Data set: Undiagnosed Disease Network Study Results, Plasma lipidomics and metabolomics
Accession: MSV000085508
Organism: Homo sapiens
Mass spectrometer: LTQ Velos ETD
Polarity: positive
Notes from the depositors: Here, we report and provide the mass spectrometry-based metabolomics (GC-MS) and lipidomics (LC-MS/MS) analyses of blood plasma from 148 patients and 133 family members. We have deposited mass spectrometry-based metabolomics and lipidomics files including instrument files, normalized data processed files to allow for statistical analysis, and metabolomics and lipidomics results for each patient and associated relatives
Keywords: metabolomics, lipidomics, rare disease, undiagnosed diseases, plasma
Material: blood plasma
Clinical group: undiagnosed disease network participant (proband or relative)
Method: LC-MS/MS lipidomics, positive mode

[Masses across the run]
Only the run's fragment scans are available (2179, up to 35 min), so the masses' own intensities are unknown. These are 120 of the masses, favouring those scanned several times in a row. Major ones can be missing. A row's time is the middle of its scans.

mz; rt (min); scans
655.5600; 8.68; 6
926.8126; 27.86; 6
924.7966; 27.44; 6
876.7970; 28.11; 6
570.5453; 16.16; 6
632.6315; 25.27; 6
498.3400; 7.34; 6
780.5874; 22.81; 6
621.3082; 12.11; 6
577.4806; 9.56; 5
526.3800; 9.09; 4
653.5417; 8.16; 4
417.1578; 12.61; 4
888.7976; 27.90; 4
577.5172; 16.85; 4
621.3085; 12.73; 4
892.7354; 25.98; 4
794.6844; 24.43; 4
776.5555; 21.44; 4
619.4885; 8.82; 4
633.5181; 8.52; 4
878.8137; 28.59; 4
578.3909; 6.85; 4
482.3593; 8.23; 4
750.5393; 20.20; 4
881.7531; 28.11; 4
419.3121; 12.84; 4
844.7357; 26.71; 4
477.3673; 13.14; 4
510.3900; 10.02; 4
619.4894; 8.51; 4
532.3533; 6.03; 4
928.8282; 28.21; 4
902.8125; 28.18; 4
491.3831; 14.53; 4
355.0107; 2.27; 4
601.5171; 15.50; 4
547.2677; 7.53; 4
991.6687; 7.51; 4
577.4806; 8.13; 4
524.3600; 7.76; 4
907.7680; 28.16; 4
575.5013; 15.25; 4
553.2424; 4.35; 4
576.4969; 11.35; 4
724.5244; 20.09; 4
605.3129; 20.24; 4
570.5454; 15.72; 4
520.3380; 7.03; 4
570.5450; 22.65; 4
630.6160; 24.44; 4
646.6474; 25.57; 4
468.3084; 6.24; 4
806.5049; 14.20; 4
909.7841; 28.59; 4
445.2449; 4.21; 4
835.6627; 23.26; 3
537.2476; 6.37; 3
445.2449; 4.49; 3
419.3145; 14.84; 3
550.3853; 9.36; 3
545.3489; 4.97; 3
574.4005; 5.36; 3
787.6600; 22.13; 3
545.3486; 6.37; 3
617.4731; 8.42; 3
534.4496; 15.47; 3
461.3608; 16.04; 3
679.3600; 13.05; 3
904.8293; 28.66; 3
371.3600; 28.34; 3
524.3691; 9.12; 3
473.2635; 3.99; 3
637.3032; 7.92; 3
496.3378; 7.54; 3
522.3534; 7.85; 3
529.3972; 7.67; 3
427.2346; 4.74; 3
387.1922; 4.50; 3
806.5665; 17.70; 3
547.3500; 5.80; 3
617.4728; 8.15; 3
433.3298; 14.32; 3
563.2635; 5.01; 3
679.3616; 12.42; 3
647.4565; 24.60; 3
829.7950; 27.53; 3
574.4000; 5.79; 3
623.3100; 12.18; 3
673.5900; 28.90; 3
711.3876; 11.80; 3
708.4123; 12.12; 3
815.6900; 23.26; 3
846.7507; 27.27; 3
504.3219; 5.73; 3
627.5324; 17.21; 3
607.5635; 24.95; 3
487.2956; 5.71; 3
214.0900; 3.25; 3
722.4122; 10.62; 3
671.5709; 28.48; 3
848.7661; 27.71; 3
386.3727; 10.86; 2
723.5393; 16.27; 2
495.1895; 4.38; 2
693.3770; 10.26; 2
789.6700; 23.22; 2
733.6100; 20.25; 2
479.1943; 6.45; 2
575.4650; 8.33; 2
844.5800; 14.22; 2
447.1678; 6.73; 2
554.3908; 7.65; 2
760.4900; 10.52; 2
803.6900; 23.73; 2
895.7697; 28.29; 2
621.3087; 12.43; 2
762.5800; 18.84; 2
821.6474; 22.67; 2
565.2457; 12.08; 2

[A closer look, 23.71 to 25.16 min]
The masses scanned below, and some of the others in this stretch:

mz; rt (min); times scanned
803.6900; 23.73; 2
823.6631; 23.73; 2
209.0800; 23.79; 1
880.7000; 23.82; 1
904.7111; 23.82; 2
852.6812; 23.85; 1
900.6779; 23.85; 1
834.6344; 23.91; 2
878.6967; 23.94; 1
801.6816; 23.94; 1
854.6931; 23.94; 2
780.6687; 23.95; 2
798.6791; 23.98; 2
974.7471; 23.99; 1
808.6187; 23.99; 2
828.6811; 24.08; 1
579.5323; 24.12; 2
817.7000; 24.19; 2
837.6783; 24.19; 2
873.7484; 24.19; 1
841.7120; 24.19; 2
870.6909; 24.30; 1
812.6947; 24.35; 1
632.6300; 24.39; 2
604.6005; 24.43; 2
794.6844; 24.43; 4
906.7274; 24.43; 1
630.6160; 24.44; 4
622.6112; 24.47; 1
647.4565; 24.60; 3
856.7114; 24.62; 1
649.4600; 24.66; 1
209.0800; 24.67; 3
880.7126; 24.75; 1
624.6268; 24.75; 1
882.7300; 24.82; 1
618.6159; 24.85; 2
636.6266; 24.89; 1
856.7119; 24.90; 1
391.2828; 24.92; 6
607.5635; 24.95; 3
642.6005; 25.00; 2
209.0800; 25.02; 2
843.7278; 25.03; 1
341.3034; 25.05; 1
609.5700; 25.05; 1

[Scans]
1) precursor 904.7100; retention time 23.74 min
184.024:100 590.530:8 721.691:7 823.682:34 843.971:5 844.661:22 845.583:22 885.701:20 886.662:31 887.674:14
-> Best ion formula, uncertain: C54H99NO7P+. A better scan would help confirm this.

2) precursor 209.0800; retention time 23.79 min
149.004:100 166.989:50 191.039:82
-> The ion is C11H13O4+. A better scan would help confirm this. Much of the strong signal is not assigned to this ion.

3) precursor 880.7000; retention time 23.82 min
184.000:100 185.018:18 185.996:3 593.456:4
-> A weak lead: PC O-44:5, C52H96NO7P, [M+H]+. What was isolated is the M+2 isotope of that ion.

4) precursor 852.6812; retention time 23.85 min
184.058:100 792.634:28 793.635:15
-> Best ion formula, uncertain: C50H95NO7P+. A better scan would help confirm this.

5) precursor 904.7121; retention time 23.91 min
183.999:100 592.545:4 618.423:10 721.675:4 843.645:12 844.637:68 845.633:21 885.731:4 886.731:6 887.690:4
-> Best ion formula, uncertain: C54H99NO7P+. A better scan would help confirm this.

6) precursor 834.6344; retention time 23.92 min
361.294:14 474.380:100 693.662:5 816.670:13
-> The ion is C49H89NO7P+. Class: Glycerophospholipids. A better scan would help confirm this.

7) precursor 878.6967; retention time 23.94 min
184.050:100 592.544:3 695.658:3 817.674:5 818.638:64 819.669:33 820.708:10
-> A weak lead: PC 44:3, C52H98NO8P, [M+H-H2O]+. A better scan would help confirm this.
Assigned peaks:
  818.638 C49H89NO6P+ (C3H8O lost)

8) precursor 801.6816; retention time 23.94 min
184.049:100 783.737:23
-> Best ion formula, uncertain: C46H94N2O6P+.

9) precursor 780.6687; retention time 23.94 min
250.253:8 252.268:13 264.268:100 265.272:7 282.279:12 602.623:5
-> The ion is C47H90NO7+. Class: Sphingolipids.
Assigned peaks:
  250.253 C17H32N+
  252.268 C17H34N+
  264.268 C18H34N+
  282.279 C18H36NO+
  602.623 C41H80NO+

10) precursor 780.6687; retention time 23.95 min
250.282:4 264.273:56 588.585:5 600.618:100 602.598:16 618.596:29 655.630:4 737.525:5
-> C47H90NO7+; most likely C47H91NO8 as [M+H-H2O]+. No structure assigned. A better scan would help confirm this.
Assigned peaks:
  618.596 C44H76N+

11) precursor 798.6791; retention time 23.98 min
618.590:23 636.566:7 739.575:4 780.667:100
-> Likely the lipid HexCer 41:1;O2 (C47H91NO8, [M+H]+). A better scan would help confirm this.
Assigned peaks:
  780.667 C47H90NO7+ (H2O lost)

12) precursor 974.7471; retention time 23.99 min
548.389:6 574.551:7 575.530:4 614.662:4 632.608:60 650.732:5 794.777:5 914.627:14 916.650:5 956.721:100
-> Best ion formula, uncertain: C54H104NO13+. A better scan would help confirm this.

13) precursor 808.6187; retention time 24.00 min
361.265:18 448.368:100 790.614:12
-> The ion is C47H87NO7P+. Class: Glycerophospholipids. A better scan would help confirm this.

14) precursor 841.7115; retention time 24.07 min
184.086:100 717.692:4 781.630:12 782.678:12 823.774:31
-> C49H98N2O6P+; most likely C49H97N2O6P as [M+H]+. No structure assigned. A better scan would help confirm this.
Assigned peaks:
  781.630 C46H88NO6P+•
  782.678 C47H93NO5P+ (C2H5NO lost)

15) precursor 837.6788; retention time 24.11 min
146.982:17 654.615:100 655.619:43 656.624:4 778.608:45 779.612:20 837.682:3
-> C47H95N2NaO6P+; most likely C47H95N2O6P as [M+Na]+. No structure assigned. Class: Sphingolipids.
Assigned peaks:
  146.982 C2H5NaO4P+
  778.608 C44H86NNaO6P+ (C3H9N lost)
  837.682 C47H95N2NaO6P+ (precursor)

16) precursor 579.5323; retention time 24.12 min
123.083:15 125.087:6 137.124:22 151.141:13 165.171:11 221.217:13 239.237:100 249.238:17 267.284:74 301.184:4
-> Best ion formula, uncertain: C37H71O4+.

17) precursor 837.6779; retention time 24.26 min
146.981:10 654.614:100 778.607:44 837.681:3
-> Likely the lipid SM 42:1;O2 (C47H95N2O6P, [M+Na]+).
Assigned peaks:
  146.981 C2H5NaO4P+
  778.607 C44H86NNaO6P+ (C3H9N lost)
  837.681 C47H95N2NaO6P+ (precursor)

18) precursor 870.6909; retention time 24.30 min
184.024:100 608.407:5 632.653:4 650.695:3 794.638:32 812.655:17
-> A weak lead: PC 42:2, C50H97NO8P, [M]+. A better scan would help confirm this.
Assigned peaks:
  184.024 C7H6NO5+
  794.638 C47H89NO6P+ (C3H8O2 lost)

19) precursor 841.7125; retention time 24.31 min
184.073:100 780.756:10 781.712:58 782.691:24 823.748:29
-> SM 44:2;O2, C49H97N2O6P, [M+H]+; sphingomyelin by its class-specific fragments.
Assigned peaks:
  184.073 C5H15NO4P+

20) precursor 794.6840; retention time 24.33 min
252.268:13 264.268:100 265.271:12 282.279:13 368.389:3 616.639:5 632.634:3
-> C48H92NO7+; most likely C48H93NO8 as [M+H-H2O]+. No structure assigned. Class: Sphingolipids.
Assigned peaks:
  252.268 C17H34N+
  264.268 C18H34N+
  282.279 C18H36NO+
  616.639 C42H82NO+

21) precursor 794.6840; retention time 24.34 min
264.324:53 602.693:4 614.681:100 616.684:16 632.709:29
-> Best ion formula, uncertain: C48H92NO7+. A better scan would help confirm this.

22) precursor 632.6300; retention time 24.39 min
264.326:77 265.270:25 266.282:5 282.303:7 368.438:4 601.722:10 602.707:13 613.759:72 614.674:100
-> Likely inorganic or metal-containing ion. A better scan would help confirm this.

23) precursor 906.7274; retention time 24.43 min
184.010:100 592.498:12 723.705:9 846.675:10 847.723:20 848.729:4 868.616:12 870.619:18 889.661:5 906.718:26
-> Best ion formula, uncertain: C54H101NO7P+. A better scan would help confirm this. Much of the strong signal is not assigned to this ion.

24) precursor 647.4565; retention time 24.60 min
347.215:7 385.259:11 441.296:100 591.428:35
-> The ion is C42H64O3P+. A better scan would help confirm this.

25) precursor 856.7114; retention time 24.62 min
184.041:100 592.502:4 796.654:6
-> Best ion formula, uncertain: C50H99NO7P+. A better scan would help confirm this. Much of the strong signal is not assigned to this ion.

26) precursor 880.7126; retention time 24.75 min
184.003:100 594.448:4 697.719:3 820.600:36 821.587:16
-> A weak lead: PC 44:2, C52H100NO8P, [M+H-H2O]+.
Assigned peaks:
  594.448 C31H65NO7P+

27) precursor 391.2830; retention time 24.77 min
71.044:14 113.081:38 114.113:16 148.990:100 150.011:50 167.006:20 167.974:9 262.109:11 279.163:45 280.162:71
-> Best ion formula, uncertain: C24H39O4+. Much of the strong signal is not assigned to this ion.

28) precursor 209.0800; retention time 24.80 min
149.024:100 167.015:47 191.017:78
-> C11H13O4+; most likely C11H12O4 as [M+H]+. No structure assigned. Much of the strong signal is not assigned to this ion.

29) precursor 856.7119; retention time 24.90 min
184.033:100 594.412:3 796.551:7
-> Best ion formula, uncertain: C50H99NO7P+. A better scan would help confirm this. Much of the strong signal is not assigned to this ion.

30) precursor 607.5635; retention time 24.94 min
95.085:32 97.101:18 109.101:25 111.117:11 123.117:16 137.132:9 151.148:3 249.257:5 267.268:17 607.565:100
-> The ion is C39H75O4+. Class: Glycerolipids.
Assigned peaks:
  95.085 C7H11+
  97.101 C7H13+
  109.101 C8H13+
  111.117 C8H15+
  123.117 C9H15+
  137.132 C10H17+
  151.148 C11H19+
  249.257 C18H33+
  267.268 C18H35O+
  607.565 C39H75O4+ (precursor)

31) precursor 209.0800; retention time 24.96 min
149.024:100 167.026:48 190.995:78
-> Best ion formula, uncertain: C11H13O4+. A better scan would help confirm this. Much of the strong signal is not assigned to this ion.

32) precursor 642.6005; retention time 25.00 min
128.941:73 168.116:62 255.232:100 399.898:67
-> C39H80NO5+; most likely C39H76O5 as [M+NH4]+. No structure assigned.

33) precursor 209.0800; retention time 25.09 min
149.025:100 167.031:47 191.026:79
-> The ion is C11H13O4+. A better scan would help confirm this. Much of the strong signal is not assigned to this ion.

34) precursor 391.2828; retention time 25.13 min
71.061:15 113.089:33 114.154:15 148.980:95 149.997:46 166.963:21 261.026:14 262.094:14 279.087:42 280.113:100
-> Best ion formula, uncertain: C24H39O4+. A better scan would help confirm this. Much of the strong signal is not assigned to this ion.

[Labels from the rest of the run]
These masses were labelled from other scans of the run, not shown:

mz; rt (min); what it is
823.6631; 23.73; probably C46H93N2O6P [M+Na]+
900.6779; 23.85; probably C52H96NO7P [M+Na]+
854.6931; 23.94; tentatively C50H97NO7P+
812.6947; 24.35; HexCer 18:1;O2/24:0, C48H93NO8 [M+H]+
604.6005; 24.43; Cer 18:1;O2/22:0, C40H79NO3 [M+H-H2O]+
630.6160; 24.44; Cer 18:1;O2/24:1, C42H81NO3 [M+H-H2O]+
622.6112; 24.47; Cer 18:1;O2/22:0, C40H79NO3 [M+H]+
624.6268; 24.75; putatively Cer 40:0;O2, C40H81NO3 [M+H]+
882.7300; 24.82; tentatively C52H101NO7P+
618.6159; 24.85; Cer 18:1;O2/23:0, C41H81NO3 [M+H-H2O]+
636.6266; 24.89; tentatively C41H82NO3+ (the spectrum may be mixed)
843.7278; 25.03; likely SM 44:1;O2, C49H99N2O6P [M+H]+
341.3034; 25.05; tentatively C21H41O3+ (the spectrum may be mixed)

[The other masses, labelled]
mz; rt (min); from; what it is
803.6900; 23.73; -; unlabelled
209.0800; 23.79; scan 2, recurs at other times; probably C11H13O4+ (the spectrum may be mixed) (perhaps background, or a peak's tail)
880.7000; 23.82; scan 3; perhaps an isotope peak of C52H97NO7P+
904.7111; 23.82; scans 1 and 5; tentatively C54H99NO7P+
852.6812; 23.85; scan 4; tentatively C50H95NO7P+
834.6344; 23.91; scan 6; probably C49H89NO7P+
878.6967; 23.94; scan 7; tentatively PC 44:3, C52H98NO8P [M+H-H2O]+
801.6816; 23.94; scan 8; tentatively C46H94N2O6P+
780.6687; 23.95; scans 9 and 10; probably C47H91NO8 [M+H-H2O]+
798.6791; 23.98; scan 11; likely HexCer 41:1;O2, C47H91NO8 [M+H]+
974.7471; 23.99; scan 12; tentatively C54H104NO13+
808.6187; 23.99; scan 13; probably C47H87NO7P+
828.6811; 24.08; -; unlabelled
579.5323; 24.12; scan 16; tentatively C37H71O4+
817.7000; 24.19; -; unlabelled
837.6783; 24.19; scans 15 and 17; likely SM 42:1;O2, C47H95N2O6P [M+Na]+
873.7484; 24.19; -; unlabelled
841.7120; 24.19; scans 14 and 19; SM 44:2;O2, C49H97N2O6P [M+H]+
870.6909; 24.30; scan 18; tentatively PC 42:2, C50H97NO8P [M]+
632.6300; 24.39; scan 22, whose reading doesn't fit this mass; unlabelled
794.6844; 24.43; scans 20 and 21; probably C48H93NO8 [M+H-H2O]+
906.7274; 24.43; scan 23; tentatively C54H101NO7P+ (the spectrum may be mixed)
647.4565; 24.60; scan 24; probably C42H64O3P+
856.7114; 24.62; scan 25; tentatively C50H99NO7P+ (the spectrum may be mixed)
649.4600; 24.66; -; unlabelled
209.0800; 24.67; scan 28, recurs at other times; probably C11H12O4 [M+H]+ (the spectrum may be mixed) (perhaps background, or a peak's tail)
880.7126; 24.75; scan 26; tentatively PC 44:2, C52H100NO8P [M+H-H2O]+
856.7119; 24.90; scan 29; tentatively C50H99NO7P+ (the spectrum may be mixed)
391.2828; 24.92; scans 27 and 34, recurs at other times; tentatively C24H39O4+ (the spectrum may be mixed) (perhaps background, or a peak's tail)
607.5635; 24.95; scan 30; C39H75O4+
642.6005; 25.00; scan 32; probably C39H76O5 [M+NH4]+
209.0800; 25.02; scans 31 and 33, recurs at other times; tentatively C11H13O4+ (the spectrum may be mixed) (perhaps background, or a peak's tail)
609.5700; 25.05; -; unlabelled